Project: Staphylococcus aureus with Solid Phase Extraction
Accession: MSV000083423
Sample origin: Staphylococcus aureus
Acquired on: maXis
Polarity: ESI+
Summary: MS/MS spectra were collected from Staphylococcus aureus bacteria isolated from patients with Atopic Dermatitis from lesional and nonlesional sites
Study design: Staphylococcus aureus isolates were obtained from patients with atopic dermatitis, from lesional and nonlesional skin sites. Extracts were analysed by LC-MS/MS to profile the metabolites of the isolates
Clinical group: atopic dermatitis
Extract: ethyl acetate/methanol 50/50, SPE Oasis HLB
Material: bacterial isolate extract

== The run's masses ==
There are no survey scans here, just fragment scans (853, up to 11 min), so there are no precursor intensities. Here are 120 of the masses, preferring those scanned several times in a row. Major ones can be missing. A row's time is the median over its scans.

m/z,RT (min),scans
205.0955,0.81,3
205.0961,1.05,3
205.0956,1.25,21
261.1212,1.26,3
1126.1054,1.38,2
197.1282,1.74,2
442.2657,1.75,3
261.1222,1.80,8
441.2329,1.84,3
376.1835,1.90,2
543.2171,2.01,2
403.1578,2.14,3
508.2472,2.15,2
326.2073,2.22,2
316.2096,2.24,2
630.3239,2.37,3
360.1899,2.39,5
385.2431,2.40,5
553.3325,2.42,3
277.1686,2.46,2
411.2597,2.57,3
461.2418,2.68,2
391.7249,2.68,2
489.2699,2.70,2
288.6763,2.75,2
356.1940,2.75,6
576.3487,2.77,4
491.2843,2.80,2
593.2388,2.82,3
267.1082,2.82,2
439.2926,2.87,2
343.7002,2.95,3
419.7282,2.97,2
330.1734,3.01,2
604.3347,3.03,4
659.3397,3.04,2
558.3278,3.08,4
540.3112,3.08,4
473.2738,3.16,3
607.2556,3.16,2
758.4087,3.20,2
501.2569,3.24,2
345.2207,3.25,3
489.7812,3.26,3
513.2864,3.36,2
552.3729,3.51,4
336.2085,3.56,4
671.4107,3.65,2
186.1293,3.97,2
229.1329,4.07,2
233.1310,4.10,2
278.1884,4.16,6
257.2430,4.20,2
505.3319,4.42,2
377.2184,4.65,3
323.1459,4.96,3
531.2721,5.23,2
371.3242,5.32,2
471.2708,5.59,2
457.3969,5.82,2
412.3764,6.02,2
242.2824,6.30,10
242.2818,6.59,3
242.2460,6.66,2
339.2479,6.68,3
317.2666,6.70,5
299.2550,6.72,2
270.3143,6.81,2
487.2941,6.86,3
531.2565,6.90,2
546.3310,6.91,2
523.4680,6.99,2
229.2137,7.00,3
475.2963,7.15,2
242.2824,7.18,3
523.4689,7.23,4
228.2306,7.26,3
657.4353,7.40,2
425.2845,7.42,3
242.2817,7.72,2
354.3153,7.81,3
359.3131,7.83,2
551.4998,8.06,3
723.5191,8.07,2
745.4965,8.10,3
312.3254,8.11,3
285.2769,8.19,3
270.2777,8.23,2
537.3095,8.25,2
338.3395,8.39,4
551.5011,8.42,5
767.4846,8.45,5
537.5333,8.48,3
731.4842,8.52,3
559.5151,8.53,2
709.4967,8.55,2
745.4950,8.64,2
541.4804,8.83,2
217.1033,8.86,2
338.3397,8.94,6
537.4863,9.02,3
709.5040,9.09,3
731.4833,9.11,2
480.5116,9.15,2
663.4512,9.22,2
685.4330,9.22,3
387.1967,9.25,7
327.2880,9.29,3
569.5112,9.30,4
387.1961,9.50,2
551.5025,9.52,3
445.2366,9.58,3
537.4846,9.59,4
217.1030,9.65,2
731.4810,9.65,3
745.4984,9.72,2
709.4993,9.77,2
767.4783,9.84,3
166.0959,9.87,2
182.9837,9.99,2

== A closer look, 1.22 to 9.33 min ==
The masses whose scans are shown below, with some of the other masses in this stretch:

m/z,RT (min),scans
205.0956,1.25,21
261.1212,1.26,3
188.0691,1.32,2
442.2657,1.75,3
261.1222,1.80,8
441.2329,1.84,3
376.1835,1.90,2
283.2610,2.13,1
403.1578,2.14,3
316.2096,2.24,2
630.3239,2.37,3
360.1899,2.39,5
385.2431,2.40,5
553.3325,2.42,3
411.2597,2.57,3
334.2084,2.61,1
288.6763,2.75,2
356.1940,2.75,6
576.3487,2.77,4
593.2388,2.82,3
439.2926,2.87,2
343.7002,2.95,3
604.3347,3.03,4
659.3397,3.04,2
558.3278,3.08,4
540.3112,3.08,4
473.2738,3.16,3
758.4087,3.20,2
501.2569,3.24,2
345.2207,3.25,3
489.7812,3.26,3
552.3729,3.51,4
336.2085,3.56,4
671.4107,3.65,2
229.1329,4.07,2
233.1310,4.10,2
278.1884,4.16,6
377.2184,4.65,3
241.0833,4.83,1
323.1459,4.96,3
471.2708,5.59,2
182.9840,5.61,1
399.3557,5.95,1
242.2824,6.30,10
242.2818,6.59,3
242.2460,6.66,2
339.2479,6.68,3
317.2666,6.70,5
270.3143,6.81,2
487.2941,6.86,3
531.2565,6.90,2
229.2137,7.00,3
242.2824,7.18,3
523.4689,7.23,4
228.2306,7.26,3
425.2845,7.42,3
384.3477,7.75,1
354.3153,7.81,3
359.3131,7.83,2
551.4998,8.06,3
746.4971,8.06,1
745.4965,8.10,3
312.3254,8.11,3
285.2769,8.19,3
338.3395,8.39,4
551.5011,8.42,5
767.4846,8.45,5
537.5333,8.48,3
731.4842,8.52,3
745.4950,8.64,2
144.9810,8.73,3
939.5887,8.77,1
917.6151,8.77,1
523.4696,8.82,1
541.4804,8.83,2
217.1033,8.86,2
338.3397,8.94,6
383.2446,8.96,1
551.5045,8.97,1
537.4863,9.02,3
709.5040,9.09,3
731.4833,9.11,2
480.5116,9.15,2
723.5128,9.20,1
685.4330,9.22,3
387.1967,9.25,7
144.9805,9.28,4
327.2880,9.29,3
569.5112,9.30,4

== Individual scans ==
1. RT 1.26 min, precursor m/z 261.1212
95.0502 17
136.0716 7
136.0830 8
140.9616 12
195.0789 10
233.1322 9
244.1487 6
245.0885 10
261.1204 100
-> Composition C14H17N2O3+; not identified further. A better scan would help confirm this.

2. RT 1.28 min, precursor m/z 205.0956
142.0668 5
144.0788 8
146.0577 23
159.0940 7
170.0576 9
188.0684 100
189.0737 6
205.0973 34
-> Tryptophan, C11H12N2O2, [M+H]+, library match (level 2). SMILES NC(Cc1c[nH]c2ccccc12)C(=O)O The isomer O=C(O)CNCc1c[nH]c2ccccc12 fits about as well.
Assigned peaks:
- 144.0788 C10H10N+
- 146.0577 C9H8NO+
- 170.0576 C11H8NO+
- 188.0684 C11H10NO2+
- 205.0973 C11H13N2O2+ precursor

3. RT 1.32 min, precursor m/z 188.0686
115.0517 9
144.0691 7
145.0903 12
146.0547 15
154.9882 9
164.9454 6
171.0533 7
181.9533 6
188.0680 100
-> Comes out with scan 2, and together they fit one molecule, C11H12N2O2, as [M+H]+ there and [M+H-NH3]+ here. So this ion is probably C11H10NO2+.

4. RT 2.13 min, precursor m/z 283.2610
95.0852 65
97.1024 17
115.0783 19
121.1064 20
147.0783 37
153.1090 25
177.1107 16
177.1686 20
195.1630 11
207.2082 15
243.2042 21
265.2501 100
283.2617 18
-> Ion formula probably C18H35O2+. Estimated probability 0.70.
Assigned peaks:
- 95.0852 C7H11+
- 97.1024 C7H13+
- 207.2082 C15H27+
- 265.2501 C18H33O+
- 283.2617 C18H35O2+ precursor

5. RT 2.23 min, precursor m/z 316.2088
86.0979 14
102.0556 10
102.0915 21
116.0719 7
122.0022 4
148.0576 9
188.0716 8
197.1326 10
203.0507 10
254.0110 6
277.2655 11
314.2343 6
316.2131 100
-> Small ions: 116.0719 C5H10NO2+, 102.0556 C4H8NO2+, 86.0979 C5H12N+.

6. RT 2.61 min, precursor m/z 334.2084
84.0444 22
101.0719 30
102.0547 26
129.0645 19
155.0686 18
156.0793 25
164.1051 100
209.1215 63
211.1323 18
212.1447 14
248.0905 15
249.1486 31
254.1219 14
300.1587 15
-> Small ions: 102.0547 C4H8NO2+, 101.0719 C4H9N2O+.

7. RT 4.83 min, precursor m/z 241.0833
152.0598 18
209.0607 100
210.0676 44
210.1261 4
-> [M+H]+ of C15H12O3; best candidate, uncertain: Methyl 2-benzoylbenzoate, COC(=O)c1ccccc1C(=O)c1ccccc1. Estimated probability 0.69. Likely class: Benzene and substituted derivatives. A better scan would help confirm this.
Chance of each structure for C15H12O3 [M+H]+:
- Methyl 2-benzoylbenzoate, COC(=O)c1ccccc1C(=O)c1ccccc1 0.69
- other 0.31
Assigned peaks:
- 209.0607 C14H9O2+

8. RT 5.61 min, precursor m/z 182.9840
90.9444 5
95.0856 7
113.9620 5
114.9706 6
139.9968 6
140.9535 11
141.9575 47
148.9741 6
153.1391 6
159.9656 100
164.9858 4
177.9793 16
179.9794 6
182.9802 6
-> Likely inorganic or metal-containing ion. Estimated probability 0.80.

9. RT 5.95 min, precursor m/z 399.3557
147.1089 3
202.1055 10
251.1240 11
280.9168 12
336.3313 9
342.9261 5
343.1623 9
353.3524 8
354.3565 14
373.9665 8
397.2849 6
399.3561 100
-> Ion formula probably C23H47N2O3+. A better scan would help confirm this.

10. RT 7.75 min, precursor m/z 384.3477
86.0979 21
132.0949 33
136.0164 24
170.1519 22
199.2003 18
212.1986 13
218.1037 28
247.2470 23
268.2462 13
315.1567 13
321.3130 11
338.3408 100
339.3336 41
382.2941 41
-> Ion formula probably C23H46NO3+.

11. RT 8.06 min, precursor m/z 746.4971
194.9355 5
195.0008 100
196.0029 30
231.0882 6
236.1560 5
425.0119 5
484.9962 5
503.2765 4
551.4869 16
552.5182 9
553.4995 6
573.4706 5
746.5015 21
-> Candidate ion formulas, none certain: C39H73NO10P+ 0.19.

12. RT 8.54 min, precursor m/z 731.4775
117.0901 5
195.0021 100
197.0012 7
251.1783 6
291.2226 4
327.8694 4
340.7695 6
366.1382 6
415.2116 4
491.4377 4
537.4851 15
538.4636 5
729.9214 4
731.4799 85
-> Ion formula probably C37H73NaO10P+.
Assigned peaks:
- 117.0901 C6H13O2+
- 195.0021 C3H9NaO6P+
- 415.2116 C17H36O9P+
- 731.4799 C37H73NaO10P+ precursor

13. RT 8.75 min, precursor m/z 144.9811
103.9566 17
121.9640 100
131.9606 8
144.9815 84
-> Likely inorganic or metal-containing ion. Estimated probability 0.80.

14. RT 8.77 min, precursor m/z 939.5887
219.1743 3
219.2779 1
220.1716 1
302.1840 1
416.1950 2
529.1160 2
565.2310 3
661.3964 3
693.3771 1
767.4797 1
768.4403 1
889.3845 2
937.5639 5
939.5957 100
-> Ion formula probably C56H84NaO10+. This ion alone may not settle the call.

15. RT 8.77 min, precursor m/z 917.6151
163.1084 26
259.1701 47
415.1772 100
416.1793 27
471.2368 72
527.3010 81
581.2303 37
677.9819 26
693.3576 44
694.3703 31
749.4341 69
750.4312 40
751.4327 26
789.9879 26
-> [M+H]+ of C56H84O10; best candidate, uncertain: CC(C)(C)c1cc(CCC(=O)OCC(CO)(COC(=O)CCc2cc(C(C)(C)C)c(O)c(C(C)(C)C)c2)COC(=O)CCc2cc(C(C)(C)C)c(O)c(C(C)(C)C)c2)cc(C(C)(C)C)c1O. A better scan would help confirm this. Estimated probability 0.60.
Chance of each structure for C56H84O10 [M+H]+:
- CC(C)(C)c1cc(CCC(=O)OCC(CO)(COC(=O)CCc2cc(C(C)(C)C)c(O)c(C(C)(C)C)c2)COC(=O)CCc2cc(C(C)(C)C)c(O)c(C(C)(C)C)c2)cc(C(C)(C)C)c1O 0.60
- other 0.40
Assigned peaks:
- 259.1701 C17H23O2+
- 415.1772 C23H27O7+
- 471.2368 C27H35O7+
- 527.3010 C31H43O7+
- 581.2303 C32H37O10+
- 693.3576 C40H53O10+
- 751.4327 C44H63O10+

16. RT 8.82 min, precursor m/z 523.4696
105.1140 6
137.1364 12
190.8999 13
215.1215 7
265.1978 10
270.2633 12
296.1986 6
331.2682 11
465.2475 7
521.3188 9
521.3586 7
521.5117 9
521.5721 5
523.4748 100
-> Composition C33H63O4+; not identified further. This ion alone may not settle the call.

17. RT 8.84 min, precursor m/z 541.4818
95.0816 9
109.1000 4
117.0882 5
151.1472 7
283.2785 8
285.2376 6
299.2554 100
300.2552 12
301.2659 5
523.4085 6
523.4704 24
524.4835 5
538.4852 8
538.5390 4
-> Ion formula probably C33H65O5+.
Assigned peaks:
- 109.1000 C8H13+
- 151.1472 C11H19+
- 299.2554 C18H35O3+
- 523.4704 C33H63O4+

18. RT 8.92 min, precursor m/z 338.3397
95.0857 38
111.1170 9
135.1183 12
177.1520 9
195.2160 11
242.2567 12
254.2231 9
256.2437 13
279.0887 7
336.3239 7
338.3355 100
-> Small ions: 111.1170 C8H15+, 95.0857 C7H11+.

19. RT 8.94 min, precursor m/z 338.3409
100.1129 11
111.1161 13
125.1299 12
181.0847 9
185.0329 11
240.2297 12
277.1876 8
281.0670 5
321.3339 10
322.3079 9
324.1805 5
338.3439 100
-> Ion formula probably C22H44NO+.

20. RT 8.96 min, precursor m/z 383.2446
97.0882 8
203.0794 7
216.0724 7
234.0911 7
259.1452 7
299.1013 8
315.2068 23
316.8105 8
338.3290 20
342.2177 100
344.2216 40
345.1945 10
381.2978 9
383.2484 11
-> Candidate ion formulas, none certain: C22H31N4O2+ 0.08.

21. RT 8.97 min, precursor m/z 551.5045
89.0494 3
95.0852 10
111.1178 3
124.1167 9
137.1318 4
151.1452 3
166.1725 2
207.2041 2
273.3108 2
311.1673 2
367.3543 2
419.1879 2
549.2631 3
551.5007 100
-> Ion formula probably C35H67O4+. A better scan would help confirm this.

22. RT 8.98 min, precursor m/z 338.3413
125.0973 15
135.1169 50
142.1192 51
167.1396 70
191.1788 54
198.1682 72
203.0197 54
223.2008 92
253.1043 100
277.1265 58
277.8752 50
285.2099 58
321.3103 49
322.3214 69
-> Small ions: 135.1169 C10H15+, 125.0973 C8H13O+.

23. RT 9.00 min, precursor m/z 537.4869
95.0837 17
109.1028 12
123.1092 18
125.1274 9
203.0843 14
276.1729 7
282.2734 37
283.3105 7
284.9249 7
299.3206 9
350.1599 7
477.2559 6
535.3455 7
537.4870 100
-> Ion formula probably C34H65O4+. This ion alone may not settle the call.

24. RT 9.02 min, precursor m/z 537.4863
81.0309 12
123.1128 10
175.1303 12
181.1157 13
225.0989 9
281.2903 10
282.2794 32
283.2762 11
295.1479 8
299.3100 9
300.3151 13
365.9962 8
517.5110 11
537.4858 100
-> Ion formula probably C34H65O4+. This ion alone may not settle the call.

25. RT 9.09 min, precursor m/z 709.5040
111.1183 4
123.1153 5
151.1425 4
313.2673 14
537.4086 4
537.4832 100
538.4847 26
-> Likely formula C37H73O10P ([M+H]+, ion C37H74O10P+). Estimated probability 0.75.
Assigned peaks:
- 123.1153 C9H15+

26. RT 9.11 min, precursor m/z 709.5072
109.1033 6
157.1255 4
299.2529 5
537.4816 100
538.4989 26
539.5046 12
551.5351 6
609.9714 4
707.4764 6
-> Ion formula probably C37H74O10P+.

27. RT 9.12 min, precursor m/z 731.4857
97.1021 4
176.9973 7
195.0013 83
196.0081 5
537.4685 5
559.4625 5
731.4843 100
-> Appears at about the same time as scan 25, and the two masses fit one molecule, C37H73O10P, as [M+H]+ there and [M+Na]+ here. That would make the ion C37H73NaO10P+.
Assigned peaks:
- 97.1021 C7H13+
- 195.0013 C3H9NaO6P+
- 731.4843 C37H73NaO10P+ precursor

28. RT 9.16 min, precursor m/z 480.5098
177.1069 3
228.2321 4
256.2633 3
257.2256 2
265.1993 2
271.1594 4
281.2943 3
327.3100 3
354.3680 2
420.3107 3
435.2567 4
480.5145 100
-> Ion formula probably C32H66NO+. A better scan would help confirm this.

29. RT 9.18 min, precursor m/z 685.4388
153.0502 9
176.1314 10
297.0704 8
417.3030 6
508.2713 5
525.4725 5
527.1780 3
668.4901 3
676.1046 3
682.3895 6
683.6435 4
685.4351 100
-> Ion formula probably C42H63NaO4P+. This ion alone may not settle the call.

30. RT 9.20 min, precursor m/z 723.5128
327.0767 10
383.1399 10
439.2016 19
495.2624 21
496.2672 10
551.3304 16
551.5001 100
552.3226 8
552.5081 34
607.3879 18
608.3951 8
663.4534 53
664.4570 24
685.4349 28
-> Ion formula probably C38H76O10P+.
Assigned peaks:
- 551.3304 C27H52O9P+
- 551.5001 C35H67O4+
- 607.3879 C31H60O9P+
- 663.4534 C35H68O9P+

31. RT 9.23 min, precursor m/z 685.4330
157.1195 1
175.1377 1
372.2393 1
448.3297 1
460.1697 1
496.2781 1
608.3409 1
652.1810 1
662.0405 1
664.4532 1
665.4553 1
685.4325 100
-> Composition C42H63NaO4P+; not identified further. This ion alone may not settle the call.

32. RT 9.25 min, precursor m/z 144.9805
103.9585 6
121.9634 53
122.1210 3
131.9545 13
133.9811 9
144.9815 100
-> Likely inorganic or metal-containing ion. Estimated probability 0.80.

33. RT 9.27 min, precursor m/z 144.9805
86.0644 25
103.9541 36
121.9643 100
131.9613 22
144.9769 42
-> Likely inorganic or metal-containing ion. Estimated probability 0.80.

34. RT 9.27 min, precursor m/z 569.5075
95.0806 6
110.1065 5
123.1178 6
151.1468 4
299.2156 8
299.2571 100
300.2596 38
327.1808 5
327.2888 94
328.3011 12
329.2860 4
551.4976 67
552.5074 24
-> Ion formula probably C35H69O5+.
Assigned peaks:
- 123.1178 C9H15+
- 151.1468 C11H19+
- 299.2571 C18H35O3+
- 327.2888 C20H39O3+
- 551.4976 C35H67O4+

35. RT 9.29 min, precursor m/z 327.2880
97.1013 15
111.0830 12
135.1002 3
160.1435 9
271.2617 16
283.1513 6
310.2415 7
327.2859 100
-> Small ions: 160.1435 C7H18N3O+, 135.1002 C6H15O3+, 97.1013 C7H13+.

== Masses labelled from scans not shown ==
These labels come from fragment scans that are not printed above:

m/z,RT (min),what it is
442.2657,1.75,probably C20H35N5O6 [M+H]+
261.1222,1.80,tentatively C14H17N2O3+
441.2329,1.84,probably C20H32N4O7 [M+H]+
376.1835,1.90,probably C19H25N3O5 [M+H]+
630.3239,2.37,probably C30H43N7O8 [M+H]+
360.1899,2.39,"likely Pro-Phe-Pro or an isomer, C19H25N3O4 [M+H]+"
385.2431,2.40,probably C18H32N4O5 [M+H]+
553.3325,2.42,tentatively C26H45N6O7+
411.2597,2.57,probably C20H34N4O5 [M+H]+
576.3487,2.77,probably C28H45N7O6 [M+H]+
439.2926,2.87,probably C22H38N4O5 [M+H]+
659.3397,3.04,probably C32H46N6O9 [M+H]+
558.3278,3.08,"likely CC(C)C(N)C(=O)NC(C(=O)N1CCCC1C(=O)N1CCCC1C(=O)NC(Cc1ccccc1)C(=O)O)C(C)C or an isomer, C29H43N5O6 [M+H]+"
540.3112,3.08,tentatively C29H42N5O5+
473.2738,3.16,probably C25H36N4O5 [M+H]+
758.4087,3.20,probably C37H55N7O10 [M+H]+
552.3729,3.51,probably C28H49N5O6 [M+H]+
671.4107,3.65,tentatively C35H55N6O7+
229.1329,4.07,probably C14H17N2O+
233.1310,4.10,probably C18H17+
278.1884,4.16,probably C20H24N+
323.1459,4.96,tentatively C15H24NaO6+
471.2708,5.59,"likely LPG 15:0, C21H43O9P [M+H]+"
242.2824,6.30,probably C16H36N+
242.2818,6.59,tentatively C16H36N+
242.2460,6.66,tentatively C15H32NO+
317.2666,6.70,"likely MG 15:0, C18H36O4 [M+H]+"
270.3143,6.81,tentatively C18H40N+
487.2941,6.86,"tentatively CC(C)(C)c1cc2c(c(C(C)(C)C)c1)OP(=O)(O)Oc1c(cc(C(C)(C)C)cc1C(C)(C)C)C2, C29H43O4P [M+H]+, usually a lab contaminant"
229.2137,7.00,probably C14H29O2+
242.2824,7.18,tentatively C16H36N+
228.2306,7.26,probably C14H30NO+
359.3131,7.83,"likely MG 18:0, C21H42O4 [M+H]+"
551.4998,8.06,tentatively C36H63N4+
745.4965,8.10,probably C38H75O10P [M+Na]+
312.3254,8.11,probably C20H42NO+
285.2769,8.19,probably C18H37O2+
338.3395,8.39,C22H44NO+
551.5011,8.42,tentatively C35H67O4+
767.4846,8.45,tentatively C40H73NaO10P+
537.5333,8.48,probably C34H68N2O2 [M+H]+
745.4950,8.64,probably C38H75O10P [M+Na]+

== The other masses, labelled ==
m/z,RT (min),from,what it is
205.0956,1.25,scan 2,"putatively Tryptophan or an isomer, C11H12N2O2 [M+H]+"
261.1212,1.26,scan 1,probably C14H17N2O3+
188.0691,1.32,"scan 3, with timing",probably [M+H-NH3]+ of the molecule that gives 205.0956 (putatively Tryptophan or an isomer)
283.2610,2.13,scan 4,tentatively C18H35O2+
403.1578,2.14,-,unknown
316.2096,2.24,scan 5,unknown
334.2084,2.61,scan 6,unknown
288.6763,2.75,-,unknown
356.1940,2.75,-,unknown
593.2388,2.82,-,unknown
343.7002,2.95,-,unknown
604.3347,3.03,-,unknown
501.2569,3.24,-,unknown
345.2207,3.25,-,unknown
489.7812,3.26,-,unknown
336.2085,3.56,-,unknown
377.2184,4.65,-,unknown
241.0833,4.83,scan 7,"tentatively Methyl 2-benzoylbenzoate, C15H12O3 [M+H]+, usually a lab contaminant"
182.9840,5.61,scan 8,probably an inorganic or metal-containing ion
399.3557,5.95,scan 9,tentatively C23H47N2O3+
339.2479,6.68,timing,probably [M+Na]+ of the molecule that gives 317.2666 (likely MG 15:0)
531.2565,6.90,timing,"probably [M+2Na-H]+ of the molecule that gives 487.2941 (C29H43O4P), usually a lab contaminant"
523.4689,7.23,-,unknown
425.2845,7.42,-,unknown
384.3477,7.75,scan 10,tentatively C23H46NO3+
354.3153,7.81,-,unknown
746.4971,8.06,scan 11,unknown
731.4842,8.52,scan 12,tentatively C37H73NaO10P+
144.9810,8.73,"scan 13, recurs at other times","probably an inorganic or metal-containing ion (perhaps background, or a peak's tail)"
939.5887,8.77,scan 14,tentatively C56H84NaO10+
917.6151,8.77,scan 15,"tentatively CC(C)(C)c1cc(CCC(=O)OCC(CO)(COC(=O)CCc2cc(C(C)(C)C)c(O)c(C(C)(C)C)c2)COC(=O)CCc2cc(C(C)(C)C)c(O)c(C(C)(C)C)c2)cc(C(C)(C)C)c1O, C56H84O10 [M+H]+, usually a lab contaminant"
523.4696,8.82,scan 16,probably C33H63O4+
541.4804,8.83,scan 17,tentatively C33H65O5+
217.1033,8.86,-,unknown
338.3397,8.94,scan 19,tentatively C22H44NO+
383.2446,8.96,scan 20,unknown
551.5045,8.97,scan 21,tentatively C35H67O4+
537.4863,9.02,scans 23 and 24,tentatively C34H65O4+
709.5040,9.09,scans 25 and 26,probably C37H73O10P [M+H]+
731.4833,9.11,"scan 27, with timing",probably [M+Na]+ of the molecule that gives 709.5040 (C37H73O10P)
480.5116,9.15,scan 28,tentatively C32H66NO+
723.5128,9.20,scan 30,tentatively C38H76O10P+
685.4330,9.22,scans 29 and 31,tentatively C42H63NaO4P+
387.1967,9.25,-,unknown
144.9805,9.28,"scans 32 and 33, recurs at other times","probably an inorganic or metal-containing ion (perhaps background, or a peak's tail)"
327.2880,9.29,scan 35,unknown
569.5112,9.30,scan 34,tentatively C35H69O5+

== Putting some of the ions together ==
- At 1.25 min, 2 masses probably come from one molecule, putatively Tryptophan or an isomer (C11H12N2O2): 205.0956 [M+H]+ and 188.0691 [M+H-NH3]+.
- At 6.70 min, 2 masses probably come from one molecule, likely MG 15:0 (C18H36O4): 317.2666 [M+H]+ and 339.2479 [M+Na]+.
- At 6.86 min, 2 masses probably come from one molecule, tentatively CC(C)(C)c1cc2c(c(C(C)(C)C)c1)OP(=O)(O)Oc1c(cc(C(C)(C)C)cc1C(C)(C)C)C2 (C29H43O4P), usually a lab contaminant: 487.2941 [M+H]+ and 531.2565 [M+2Na-H]+.
- At 9.09 min, 2 masses probably come from one molecule, C37H73O10P: 709.5040 [M+H]+ and 731.4833 [M+Na]+.